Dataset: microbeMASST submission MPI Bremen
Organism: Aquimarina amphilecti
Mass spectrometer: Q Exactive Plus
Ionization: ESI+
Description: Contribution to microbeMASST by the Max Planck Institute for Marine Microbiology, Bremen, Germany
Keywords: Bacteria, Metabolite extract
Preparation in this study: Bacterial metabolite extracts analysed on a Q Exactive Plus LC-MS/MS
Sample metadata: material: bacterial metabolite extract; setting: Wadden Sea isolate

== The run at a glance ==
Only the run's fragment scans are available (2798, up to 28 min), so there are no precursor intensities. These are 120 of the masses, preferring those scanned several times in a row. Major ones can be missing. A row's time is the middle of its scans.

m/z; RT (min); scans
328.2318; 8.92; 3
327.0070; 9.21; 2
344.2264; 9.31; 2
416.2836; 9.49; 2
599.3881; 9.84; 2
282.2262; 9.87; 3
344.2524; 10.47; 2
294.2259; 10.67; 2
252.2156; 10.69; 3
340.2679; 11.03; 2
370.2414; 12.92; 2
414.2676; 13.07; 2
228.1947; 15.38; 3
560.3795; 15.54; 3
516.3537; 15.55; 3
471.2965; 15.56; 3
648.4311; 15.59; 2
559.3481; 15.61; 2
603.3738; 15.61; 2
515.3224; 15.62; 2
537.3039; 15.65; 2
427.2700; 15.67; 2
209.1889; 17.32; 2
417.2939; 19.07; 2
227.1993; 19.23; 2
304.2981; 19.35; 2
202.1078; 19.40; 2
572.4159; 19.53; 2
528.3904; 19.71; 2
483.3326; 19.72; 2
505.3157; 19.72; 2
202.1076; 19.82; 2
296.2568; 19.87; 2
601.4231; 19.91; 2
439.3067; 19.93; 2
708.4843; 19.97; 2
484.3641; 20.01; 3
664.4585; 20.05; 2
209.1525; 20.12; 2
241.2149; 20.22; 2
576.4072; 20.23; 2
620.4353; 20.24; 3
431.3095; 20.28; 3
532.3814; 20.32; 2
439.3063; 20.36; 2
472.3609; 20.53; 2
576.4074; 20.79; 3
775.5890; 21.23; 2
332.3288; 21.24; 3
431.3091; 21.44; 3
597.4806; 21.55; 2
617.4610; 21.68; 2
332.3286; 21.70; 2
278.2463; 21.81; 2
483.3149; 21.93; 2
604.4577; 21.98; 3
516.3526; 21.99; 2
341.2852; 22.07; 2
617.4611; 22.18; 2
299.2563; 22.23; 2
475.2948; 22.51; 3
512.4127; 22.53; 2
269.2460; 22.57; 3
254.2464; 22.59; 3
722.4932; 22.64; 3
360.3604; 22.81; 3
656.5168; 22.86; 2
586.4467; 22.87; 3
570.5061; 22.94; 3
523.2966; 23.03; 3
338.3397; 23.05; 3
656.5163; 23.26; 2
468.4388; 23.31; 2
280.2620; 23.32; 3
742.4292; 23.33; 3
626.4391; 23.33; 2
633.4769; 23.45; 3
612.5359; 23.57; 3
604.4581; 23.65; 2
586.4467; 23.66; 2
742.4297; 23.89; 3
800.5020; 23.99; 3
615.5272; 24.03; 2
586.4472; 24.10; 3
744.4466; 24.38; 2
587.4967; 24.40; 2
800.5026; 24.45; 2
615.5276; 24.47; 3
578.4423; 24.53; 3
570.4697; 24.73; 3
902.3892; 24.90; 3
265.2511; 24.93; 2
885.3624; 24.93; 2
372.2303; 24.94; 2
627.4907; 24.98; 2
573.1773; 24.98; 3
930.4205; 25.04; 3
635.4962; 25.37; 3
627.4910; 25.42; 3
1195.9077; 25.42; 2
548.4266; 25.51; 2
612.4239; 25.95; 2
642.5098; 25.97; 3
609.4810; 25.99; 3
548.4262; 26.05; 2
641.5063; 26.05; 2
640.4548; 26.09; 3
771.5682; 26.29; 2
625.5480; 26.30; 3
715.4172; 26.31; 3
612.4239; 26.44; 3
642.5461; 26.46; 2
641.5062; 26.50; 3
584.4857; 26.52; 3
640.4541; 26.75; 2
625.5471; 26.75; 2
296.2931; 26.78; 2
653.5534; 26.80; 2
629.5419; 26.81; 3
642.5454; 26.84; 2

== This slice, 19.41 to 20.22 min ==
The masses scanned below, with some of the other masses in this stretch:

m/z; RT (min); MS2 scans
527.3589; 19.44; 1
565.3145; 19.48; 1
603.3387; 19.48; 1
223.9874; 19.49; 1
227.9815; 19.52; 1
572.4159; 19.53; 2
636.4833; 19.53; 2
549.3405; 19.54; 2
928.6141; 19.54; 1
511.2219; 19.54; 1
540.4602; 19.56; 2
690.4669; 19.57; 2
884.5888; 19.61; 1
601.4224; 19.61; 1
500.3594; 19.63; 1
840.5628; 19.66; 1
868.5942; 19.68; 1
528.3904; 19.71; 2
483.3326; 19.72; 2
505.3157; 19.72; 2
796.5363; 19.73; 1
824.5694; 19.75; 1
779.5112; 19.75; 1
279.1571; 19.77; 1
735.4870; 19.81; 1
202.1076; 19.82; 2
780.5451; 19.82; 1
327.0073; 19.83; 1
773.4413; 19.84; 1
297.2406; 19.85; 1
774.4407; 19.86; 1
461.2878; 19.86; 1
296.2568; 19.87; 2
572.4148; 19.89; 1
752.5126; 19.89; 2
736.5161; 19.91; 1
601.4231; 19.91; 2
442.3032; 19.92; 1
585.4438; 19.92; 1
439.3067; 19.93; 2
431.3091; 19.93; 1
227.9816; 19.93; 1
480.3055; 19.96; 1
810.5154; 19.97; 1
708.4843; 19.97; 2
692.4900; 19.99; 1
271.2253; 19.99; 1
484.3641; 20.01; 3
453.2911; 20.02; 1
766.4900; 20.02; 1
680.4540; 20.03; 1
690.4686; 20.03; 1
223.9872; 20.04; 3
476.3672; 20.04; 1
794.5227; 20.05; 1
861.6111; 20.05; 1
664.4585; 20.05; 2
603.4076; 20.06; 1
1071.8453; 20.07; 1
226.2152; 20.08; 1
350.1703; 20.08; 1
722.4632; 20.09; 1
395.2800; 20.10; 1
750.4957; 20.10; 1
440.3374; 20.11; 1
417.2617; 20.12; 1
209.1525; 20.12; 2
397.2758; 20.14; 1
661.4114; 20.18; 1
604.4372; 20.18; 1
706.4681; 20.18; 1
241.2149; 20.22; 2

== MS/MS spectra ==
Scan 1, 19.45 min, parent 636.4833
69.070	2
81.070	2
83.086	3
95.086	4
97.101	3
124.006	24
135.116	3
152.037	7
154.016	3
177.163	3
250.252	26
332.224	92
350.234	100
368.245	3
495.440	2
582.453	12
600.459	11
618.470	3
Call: Ion formula probably C34H70NO7S+.
Peak assignments:
582.453: C34H64NO4S+
350.234: C17H36NO4S+
332.224: C17H34NO3S+
250.252: C17H32N+
152.037: C4H10NO3S+
124.006: C2H6NO3S+

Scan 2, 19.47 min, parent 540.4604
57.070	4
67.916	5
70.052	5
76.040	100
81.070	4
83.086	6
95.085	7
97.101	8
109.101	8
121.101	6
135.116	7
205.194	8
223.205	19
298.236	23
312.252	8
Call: [M+H]+ of C32H61NO5; a weak lead is CC(C)CCCCCCCCCCCC(=O)OC(CCCCCCCCCC(C)C)CC(=O)NCC(=O)O or something close to it. Likely class: Carboxylic acids and derivatives.
Possible structures for C32H61NO5 [M+H]+ (probability):
CC(C)CCCCCCCCCCCC(=O)OC(CCCCCCCCCC(C)C)CC(=O)NCC(=O)O (0.14)
2-(8-pentadecanoyloxypentadecanoylamino)acetic acid, CCCCCCCCCCCCCCC(=O)OC(CCCCCCC)CCCCCCC(=O)NCC(=O)O (0.08)
2-(8-tetradecanoyloxyhexadecanoylamino)acetic acid, CCCCCCCCCCCCCC(=O)OC(CCCCCCCC)CCCCCCC(=O)NCC(=O)O (0.05)
CC(C)CCCCCCCCCCC(=O)OC(CCCCCCCCCCC(C)C)CC(=O)NCC(=O)O (0.04)
not listed (0.69)
Peak assignments:
312.252: C18H34NO3+
298.236: C17H32NO3+
223.205: C15H27O+
205.194: C15H25+
135.116: C10H15+
121.101: C9H13+
109.101: C8H13+
97.101: C7H13+
95.085: C7H11+
83.086: C6H11+
76.040: C2H6NO2+
57.070: C4H9+

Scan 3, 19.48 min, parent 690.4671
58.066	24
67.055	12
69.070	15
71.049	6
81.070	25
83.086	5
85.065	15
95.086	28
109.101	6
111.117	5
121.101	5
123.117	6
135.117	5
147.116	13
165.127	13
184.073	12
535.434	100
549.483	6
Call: Ion C36H69NO9P+, likely [M+H]+ of C36H68NO9P; structure open. Likely class: Glycerophospholipids.
Peak assignments:
535.434: C33H59O5+
184.073: C5H15NO4P+
165.127: C11H17O+
147.116: C11H15+
135.117: C10H15+
123.117: C9H15+
121.101: C9H13+
111.117: C8H15+
109.101: C8H13+
95.086: C7H11+
85.065: C5H9O+
83.086: C6H11+
81.070: C6H9+
71.049: C4H7O+
69.070: C5H9+
67.055: C5H7+
58.066: C3H8N+

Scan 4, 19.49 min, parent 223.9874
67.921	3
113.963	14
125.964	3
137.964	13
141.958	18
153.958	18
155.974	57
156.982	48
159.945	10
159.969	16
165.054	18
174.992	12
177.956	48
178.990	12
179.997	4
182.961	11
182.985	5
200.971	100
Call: Reads as inorganic or metal-containing ion.

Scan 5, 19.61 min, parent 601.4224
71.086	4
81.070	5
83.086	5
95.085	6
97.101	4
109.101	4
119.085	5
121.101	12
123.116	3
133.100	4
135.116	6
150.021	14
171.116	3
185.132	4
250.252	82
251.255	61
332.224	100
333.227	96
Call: Ion formula probably C40H57O4+. The call may need more than this one scan. Some main peaks are unassigned, so the spectrum may be mixed.

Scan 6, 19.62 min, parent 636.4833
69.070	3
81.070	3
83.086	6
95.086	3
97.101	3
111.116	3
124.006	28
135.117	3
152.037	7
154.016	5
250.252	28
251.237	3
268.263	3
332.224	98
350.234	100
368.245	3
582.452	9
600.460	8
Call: Ion formula probably C34H70NO7S+.
Peak assignments:
350.234: C17H36NO4S+
332.224: C17H34NO3S+
250.252: C17H32N+
154.016: C3H8NO4S+
152.037: C4H10NO3S+
124.006: C2H6NO3S+
83.086: C6H11+

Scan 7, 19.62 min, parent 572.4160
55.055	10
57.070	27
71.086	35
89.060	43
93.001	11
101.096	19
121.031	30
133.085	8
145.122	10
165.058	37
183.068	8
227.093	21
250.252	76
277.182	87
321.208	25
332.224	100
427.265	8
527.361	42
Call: Neutral losses: C2H7N to 527.361. Fragments with one fitting formula: 145.122 C8H17O2+, 133.085 C6H13O3+, 101.096 C6H13O+, 89.060 C4H9O2+, 71.086 C5H11+, 57.070 C4H9+, 55.055 C4H7+.

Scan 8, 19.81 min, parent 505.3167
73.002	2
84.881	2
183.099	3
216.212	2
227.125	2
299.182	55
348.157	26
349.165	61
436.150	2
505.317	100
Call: Ion formula probably C24H50NaO7S+.
Peak assignments:
505.317: C24H50NaO7S+ (precursor)
349.165: C14H30NaO6S+
299.182: C14H28NaO5+
183.099: C8H16NaO3+

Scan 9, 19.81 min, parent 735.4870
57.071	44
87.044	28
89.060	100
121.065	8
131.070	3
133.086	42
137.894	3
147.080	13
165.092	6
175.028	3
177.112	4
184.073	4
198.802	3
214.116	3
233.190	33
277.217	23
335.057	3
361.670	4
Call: [M+H]+ of C38H70O13; best candidate, uncertain: CC(C)(C)CC(C)(C)c1ccc(OCCOCCOCCOCCOCCOCCOCCOCCOCCOCCOCCOCCO)cc1. Likely class: Benzene and substituted derivatives.
Possible structures for C38H70O13 [M+H]+ (probability):
CC(C)(C)CC(C)(C)c1ccc(OCCOCCOCCOCCOCCOCCOCCOCCOCCOCCOCCOCCO)cc1 (0.53)
CCCCCCCCc1ccc(OCCOCCOCCOCCOCCOCCOCCOCCOCCOCCOCCOCCO)cc1 (0.06)
not listed (0.41)
Peak assignments:
277.217: C18H29O2+
233.190: C16H25O+
177.112: C8H17O4+
147.080: C10H11O+
133.086: C6H13O3+
121.065: C8H9O+
89.060: C4H9O2+
87.044: C4H7O2+
57.071: C4H9+

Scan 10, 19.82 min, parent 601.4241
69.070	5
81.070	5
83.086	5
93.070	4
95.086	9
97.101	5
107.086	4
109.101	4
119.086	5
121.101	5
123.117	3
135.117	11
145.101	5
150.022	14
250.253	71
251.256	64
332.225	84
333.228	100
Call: Fragments with one fitting formula: 145.101 C11H13+, 135.117 C10H15+, 97.101 C7H13+, 95.086 C7H11+, 81.070 C6H9+.

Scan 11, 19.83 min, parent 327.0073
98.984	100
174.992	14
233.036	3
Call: Ion formula probably C9H19Cl3O4P+.

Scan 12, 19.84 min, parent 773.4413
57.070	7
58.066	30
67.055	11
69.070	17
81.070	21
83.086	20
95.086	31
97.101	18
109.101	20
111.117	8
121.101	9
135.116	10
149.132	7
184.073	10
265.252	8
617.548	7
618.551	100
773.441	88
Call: Comes out with scan 9, and the two masses fit one molecule, C38H70O13, as [M+H]+ there and [M+K]+ here. So this ion is probably C38H70KO13+.
Peak assignments:
773.441: C38H70KO13+ (precursor)
265.252: C18H33O+
149.132: C11H17+
135.116: C10H15+
121.101: C9H13+
111.117: C8H15+
109.101: C8H13+
97.101: C7H13+
95.086: C7H11+
83.086: C6H11+
81.070: C6H9+
69.070: C5H9+
67.055: C5H7+
57.070: C4H9+

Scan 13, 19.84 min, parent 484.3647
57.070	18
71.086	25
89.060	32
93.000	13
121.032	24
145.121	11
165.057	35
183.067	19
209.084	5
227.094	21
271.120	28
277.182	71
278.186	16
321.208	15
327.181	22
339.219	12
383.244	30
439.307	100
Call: Fragments with one fitting formula: 89.060 C4H9O2+, 71.086 C5H11+, 57.070 C4H9+.

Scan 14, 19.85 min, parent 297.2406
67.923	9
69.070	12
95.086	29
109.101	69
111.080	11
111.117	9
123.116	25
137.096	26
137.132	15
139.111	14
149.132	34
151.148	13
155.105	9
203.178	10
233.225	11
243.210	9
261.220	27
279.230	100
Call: Ion C18H33O3+, likely [M+H]+ of C18H32O3; structure open.
Peak assignments:
261.220: C18H29O+
243.210: C18H27+
233.225: C17H29+
203.178: C15H23+
151.148: C11H19+
149.132: C11H17+
139.111: C9H15O+
137.132: C10H17+
137.096: C9H13O+
123.116: C9H15+
111.117: C8H15+
111.080: C7H11O+
109.101: C8H13+
95.086: C7H11+
69.070: C5H9+

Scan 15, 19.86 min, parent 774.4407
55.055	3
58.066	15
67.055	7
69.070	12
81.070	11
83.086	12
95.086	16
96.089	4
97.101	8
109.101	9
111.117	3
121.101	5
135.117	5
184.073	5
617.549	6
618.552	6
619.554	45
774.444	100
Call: Fragments with one fitting formula: 135.117 C10H15+, 121.101 C9H13+, 111.117 C8H15+, 109.101 C8H13+, 97.101 C7H13+, 95.086 C7H11+, 83.086 C6H11+, 81.070 C6H9+, 69.070 C5H9+, 67.055 C5H7+, 58.066 C3H8N+.

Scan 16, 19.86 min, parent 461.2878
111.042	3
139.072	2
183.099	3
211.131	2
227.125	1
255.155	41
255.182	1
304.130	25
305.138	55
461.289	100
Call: Ion formula probably C22H46NaO6S+.
Peak assignments:
461.289: C22H46NaO6S+ (precursor)
305.138: C12H26NaO5S+
255.155: C12H24NaO4+
183.099: C8H16NaO3+
111.042: C4H8NaO2+

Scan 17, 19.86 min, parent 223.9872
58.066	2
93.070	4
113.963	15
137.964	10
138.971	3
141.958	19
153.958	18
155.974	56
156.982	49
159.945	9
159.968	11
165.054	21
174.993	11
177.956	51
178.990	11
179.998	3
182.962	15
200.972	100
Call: Reads as inorganic or metal-containing ion.

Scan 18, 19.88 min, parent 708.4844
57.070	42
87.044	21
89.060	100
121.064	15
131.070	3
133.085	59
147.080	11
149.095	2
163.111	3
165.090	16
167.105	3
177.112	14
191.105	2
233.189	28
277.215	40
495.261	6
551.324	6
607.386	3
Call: Likely Octoxynol-11, CC(C)(C)CC(C)(C)c1ccc(OCCOCCOCCOCCOCCOCCOCCOCCOCCOCCOCCO)cc1 (C36H66O12, [M+NH4]+). Likely class: Benzene and substituted derivatives.
Possible structures for C36H66O12 [M+NH4]+ (probability):
Octoxynol-11, CC(C)(C)CC(C)(C)c1ccc(OCCOCCOCCOCCOCCOCCOCCOCCOCCOCCOCCO)cc1 (0.75)
CCCCCCCCc1ccc(OCCOCCOCCOCCOCCOCCOCCOCCOCCOCCOCCO)cc1 (0.03)
not listed (0.22)
Peak assignments:
277.215: C18H29O2+ from *CCOCCOc1ccc(C(C)(C)CC(C)(C)C)cc1
233.189: C16H25O+ from *CCOc1ccc(C(C)(C)CC(C)(C)C)cc1
177.112: C8H17O4+ from *CCOCCOCCOCCO
165.090: C10H13O2+
147.080: C10H11O+
133.085: C6H13O3+ from *CCOCCOCCO
121.064: C8H9O+
89.060: C4H9O2+ from *CCOCCO
87.044: C4H7O2+
57.070: C4H9+ from *C(C)(C)C

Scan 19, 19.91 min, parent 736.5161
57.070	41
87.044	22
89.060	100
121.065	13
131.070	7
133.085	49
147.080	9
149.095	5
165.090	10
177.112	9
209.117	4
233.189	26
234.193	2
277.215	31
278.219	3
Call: Ion formula probably C38H74NO12+.
Possible structures for C38H70O12 [M+NH4]+ (probability):
CCOCCOCCOCCOCCOCCOCCOCCOCCOCCOCCOCCOc1ccc(C(C)(C)CC(C)(C)C)cc1 (in silico) (0.17)
not listed (0.83)
Peak assignments:
277.215: C18H29O2+
233.189: C16H25O+
209.117: C12H17O3+
177.112: C8H17O4+
165.090: C10H13O2+
149.095: C10H13O+
147.080: C10H11O+
133.085: C6H13O3+
131.070: C6H11O3+
121.065: C8H9O+
89.060: C4H9O2+
87.044: C4H7O2+
57.070: C4H9+

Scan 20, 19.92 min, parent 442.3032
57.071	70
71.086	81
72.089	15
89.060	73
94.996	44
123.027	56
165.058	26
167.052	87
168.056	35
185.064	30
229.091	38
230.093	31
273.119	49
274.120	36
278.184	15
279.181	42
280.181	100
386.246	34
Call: Fragments with one fitting formula: 89.060 C4H9O2+, 71.086 C5H11+.

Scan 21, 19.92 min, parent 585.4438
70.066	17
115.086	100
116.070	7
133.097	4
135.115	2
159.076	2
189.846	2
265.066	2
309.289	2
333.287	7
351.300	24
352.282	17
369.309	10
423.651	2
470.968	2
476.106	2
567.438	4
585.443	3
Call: Ion C32H61N2O7+, likely [M+H]+ of C32H60N2O7; structure open. Likely class: Carboxylic acids and derivatives.
Peak assignments:
585.443: C32H61N2O7+ (precursor)
351.300: C21H39N2O2+
133.097: C5H13N2O2+
116.070: C5H10NO2+
115.086: C5H11N2O+
70.066: C4H8N+

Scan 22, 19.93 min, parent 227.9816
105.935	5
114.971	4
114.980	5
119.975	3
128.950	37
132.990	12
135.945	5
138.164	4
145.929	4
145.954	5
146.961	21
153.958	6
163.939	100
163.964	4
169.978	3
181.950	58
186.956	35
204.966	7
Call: Reads as inorganic or metal-containing ion.

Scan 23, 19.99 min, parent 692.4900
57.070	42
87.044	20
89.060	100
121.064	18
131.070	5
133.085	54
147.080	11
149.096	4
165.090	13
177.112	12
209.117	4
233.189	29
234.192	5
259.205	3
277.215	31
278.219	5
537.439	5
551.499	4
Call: Fragments with one fitting formula: 121.064 C8H9O+, 89.060 C4H9O2+, 87.044 C4H7O2+, 57.070 C4H9+.

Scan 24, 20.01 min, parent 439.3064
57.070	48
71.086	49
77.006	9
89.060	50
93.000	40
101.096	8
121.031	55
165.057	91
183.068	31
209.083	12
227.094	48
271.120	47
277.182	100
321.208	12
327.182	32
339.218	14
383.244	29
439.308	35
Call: Fragments with one fitting formula: 101.096 C6H13O+, 89.060 C4H9O2+, 71.086 C5H11+, 57.070 C4H9+. Tentative formulas, best first: C22H47O6S+, score 0.12.

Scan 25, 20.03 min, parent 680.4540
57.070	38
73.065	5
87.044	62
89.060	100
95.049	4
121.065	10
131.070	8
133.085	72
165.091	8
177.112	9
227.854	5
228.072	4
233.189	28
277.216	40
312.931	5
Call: Ion formula probably C34H66NO12+.
Peak assignments:
277.216: C18H29O2+
233.189: C16H25O+
177.112: C8H17O4+
165.091: C10H13O2+
133.085: C6H13O3+
131.070: C6H11O3+
121.065: C8H9O+
95.049: C6H7O+
89.060: C4H9O2+
87.044: C4H7O2+
73.065: C4H9O+
57.070: C4H9+

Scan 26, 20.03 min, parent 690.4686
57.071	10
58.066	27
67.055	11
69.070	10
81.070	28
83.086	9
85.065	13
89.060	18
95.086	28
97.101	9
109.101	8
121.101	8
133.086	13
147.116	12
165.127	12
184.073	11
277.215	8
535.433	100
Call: Ion C36H69NO9P+, likely [M+H]+ of C36H68NO9P; structure open. Likely class: Glycerophospholipids.
Peak assignments:
535.433: C33H59O5+
277.215: C18H29O2+
184.073: C5H15NO4P+
165.127: C11H17O+
147.116: C11H15+
121.101: C9H13+
109.101: C8H13+
97.101: C7H13+
95.086: C7H11+
85.065: C5H9O+
83.086: C6H11+
81.070: C6H9+
69.070: C5H9+
67.055: C5H7+
58.066: C3H8N+
57.071: C4H9+

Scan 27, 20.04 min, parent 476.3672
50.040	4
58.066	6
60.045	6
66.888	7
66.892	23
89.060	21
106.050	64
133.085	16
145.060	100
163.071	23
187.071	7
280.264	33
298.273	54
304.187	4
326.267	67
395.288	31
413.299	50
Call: Ion C24H50N3O6+, likely [M+NH4]+ of C24H46N2O6; structure open.
Peak assignments:
413.299: C22H41N2O5+
395.288: C22H39N2O4+
298.273: C18H36NO2+
280.264: C18H34NO+
187.071: C7H11N2O4+
163.071: C5H11N2O4+
145.060: C5H9N2O3+
106.050: C3H8NO3+
60.045: C2H6NO+
58.066: C3H8N+

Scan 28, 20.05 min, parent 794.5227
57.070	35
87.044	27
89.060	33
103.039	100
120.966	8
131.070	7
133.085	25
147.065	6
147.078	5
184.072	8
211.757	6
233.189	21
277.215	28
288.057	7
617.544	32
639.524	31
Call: Fragments with one fitting formula: 103.039 C4H7O3+, 89.060 C4H9O2+, 87.044 C4H7O2+, 57.070 C4H9+.

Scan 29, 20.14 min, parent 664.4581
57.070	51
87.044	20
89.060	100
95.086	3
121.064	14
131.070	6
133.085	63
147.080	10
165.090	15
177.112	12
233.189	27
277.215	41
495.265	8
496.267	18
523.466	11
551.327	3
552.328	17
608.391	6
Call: Ion C34H66NO11+, likely [M+NH4]+ of C34H62O11; structure open.
Possible structures for C34H62O11 [M+NH4]+ (probability):
Oxtoxynol-10, CC(C)(C)CC(C)(C)c1ccc(OCCOCCOCCOCCOCCOCCOCCOCCOCCOCCO)cc1 (0.48)
CCCCCCCCc1ccc(OCCOCCOCCOCCOCCOCCOCCOCCOCCOCCO)cc1 (0.10)
not listed (0.42)
Peak assignments:
277.215: C18H29O2+
233.189: C16H25O+
177.112: C8H17O4+
165.090: C10H13O2+
147.080: C10H11O+
133.085: C6H13O3+
131.070: C6H11O3+
121.064: C8H9O+
89.060: C4H9O2+
87.044: C4H7O2+
57.070: C4H9+

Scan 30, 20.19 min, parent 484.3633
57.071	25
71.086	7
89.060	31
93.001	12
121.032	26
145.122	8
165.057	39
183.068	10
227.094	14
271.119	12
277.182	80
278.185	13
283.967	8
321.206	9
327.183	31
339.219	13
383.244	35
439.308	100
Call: Neutral losses: C2H7N to 439.308. Fragments with one fitting formula: 145.122 C8H17O2+, 89.060 C4H9O2+, 71.086 C5H11+.

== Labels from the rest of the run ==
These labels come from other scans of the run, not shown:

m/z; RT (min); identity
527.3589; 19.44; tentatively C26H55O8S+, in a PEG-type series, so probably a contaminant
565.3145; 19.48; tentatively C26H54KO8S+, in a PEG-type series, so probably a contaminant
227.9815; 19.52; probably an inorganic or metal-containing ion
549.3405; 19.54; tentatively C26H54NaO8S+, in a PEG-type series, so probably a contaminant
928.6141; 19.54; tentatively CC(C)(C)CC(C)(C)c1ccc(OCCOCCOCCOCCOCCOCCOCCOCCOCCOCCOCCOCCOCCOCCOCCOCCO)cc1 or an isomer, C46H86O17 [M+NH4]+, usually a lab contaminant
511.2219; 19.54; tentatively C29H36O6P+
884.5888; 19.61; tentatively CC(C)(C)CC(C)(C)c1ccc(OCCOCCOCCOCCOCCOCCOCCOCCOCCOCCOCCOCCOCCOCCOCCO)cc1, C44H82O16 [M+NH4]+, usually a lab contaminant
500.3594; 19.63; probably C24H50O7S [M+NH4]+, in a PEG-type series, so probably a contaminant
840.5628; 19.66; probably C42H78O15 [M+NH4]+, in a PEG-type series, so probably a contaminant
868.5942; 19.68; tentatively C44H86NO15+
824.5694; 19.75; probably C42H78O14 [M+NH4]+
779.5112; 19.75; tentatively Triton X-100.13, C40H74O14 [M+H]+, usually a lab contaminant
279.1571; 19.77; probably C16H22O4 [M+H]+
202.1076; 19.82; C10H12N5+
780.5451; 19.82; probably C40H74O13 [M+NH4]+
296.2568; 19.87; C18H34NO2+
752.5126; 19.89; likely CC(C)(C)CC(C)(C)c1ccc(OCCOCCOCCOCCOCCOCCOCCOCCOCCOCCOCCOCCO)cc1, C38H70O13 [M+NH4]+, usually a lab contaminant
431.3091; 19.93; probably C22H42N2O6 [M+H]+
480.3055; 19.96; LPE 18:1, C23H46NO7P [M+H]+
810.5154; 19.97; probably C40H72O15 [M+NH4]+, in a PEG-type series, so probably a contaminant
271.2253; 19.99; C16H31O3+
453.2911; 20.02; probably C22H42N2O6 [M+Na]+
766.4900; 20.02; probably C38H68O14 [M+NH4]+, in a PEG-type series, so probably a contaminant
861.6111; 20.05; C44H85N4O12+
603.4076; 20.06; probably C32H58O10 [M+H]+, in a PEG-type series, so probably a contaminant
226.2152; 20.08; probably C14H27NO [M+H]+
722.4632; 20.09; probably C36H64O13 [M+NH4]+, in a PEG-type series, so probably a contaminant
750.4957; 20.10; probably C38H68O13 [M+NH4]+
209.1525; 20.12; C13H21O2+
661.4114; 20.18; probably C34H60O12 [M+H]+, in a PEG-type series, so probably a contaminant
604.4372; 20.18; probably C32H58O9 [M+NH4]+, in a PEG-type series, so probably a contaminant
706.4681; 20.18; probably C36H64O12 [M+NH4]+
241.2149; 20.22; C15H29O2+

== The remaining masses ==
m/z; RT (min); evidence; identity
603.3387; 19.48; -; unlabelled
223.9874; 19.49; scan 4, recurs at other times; probably an inorganic or metal-containing ion (perhaps background, or a peak's tail)
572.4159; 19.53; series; probably a PEG-type polymer or detergent, one of a series with steps of C2H4O
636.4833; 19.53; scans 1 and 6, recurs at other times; tentatively C34H70NO7S+ (perhaps background, or a peak's tail)
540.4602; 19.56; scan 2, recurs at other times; tentatively CC(C)CCCCCCCCCCCC(=O)OC(CCCCCCCCCC(C)C)CC(=O)NCC(=O)O or an isomer, C32H61NO5 [M+H]+ (perhaps background, or a peak's tail)
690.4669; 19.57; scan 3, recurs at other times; probably C36H68NO9P [M+H]+ (perhaps background, or a peak's tail)
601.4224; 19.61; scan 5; tentatively C40H57O4+ (the spectrum may be mixed)
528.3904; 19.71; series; probably a PEG-type polymer or detergent, one of a series with steps of C2H4O
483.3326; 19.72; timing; probably [M+H]+ of the molecule that gives 500.3594 (C24H50O7S), in a PEG-type series, so probably a contaminant
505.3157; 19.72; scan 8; tentatively C24H50NaO7S+, in a PEG-type series, so probably a contaminant
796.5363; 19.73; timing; probably [M+NH4]+ of the molecule that gives 779.5112 (tentatively Triton X-100.13), usually a lab contaminant
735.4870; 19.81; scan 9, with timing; probably [M+H]+ of the molecule that gives 752.5126 (C38H70O13), usually a lab contaminant
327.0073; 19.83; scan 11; tentatively C9H19Cl3O4P+
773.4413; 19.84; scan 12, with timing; probably [M+K]+ of the molecule that gives 752.5126 (C38H70O13), usually a lab contaminant
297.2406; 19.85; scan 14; probably C18H32O3 [M+H]+
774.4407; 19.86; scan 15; unlabelled
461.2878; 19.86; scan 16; tentatively C22H46NaO6S+, in a PEG-type series, so probably a contaminant
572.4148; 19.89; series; probably a PEG-type polymer or detergent, one of a series with steps of C2H4O
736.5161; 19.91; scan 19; tentatively C38H74NO12+
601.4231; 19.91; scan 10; unlabelled
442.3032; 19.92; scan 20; unlabelled
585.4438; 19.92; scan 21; probably C32H60N2O7 [M+H]+
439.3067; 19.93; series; probably a PEG-type polymer or detergent, one of a series with steps of C2H4O
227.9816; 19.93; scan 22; probably an inorganic or metal-containing ion
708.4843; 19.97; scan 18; likely Octoxynol-11, C36H66O12 [M+NH4]+, usually a lab contaminant
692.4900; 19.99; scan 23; unlabelled
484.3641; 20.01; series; probably a PEG-type polymer or detergent, one of a series with steps of C2H4O
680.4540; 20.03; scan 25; tentatively C34H66NO12+
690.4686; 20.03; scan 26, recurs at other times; probably C36H68NO9P [M+H]+ (perhaps background, or a peak's tail)
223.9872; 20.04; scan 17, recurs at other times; probably an inorganic or metal-containing ion (perhaps background, or a peak's tail)
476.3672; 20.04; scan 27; probably C24H46N2O6 [M+NH4]+
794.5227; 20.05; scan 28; unlabelled
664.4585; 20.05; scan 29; probably C34H62O11 [M+NH4]+, in a PEG-type series, so probably a contaminant
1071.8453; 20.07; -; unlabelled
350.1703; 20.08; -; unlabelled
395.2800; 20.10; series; probably a PEG-type polymer or detergent, one of a series with steps of C2H4O
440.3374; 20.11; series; probably a PEG-type polymer or detergent, one of a series with steps of C2H4O
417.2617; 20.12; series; probably a PEG-type polymer or detergent, one of a series with steps of C2H4O
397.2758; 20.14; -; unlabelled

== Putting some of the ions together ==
- At 19.63 min, 2 masses probably come from one molecule, C24H50O7S, in a PEG-type series, so probably a contaminant: 500.3594 [M+NH4]+ and 483.3326 [M+H]+.
- At 19.75 min, 2 masses probably come from one molecule, tentatively Triton X-100.13 (C40H74O14), usually a lab contaminant: 779.5112 [M+H]+ and 796.5363 [M+NH4]+.
- At 19.89 min, 3 masses probably come from one molecule, likely CC(C)(C)CC(C)(C)c1ccc(OCCOCCOCCOCCOCCOCCOCCOCCOCCOCCOCCOCCO)cc1 (C38H70O13), usually a lab contaminant: 752.5126 [M+NH4]+, 735.4870 [M+H]+ and 773.4413 [M+K]+.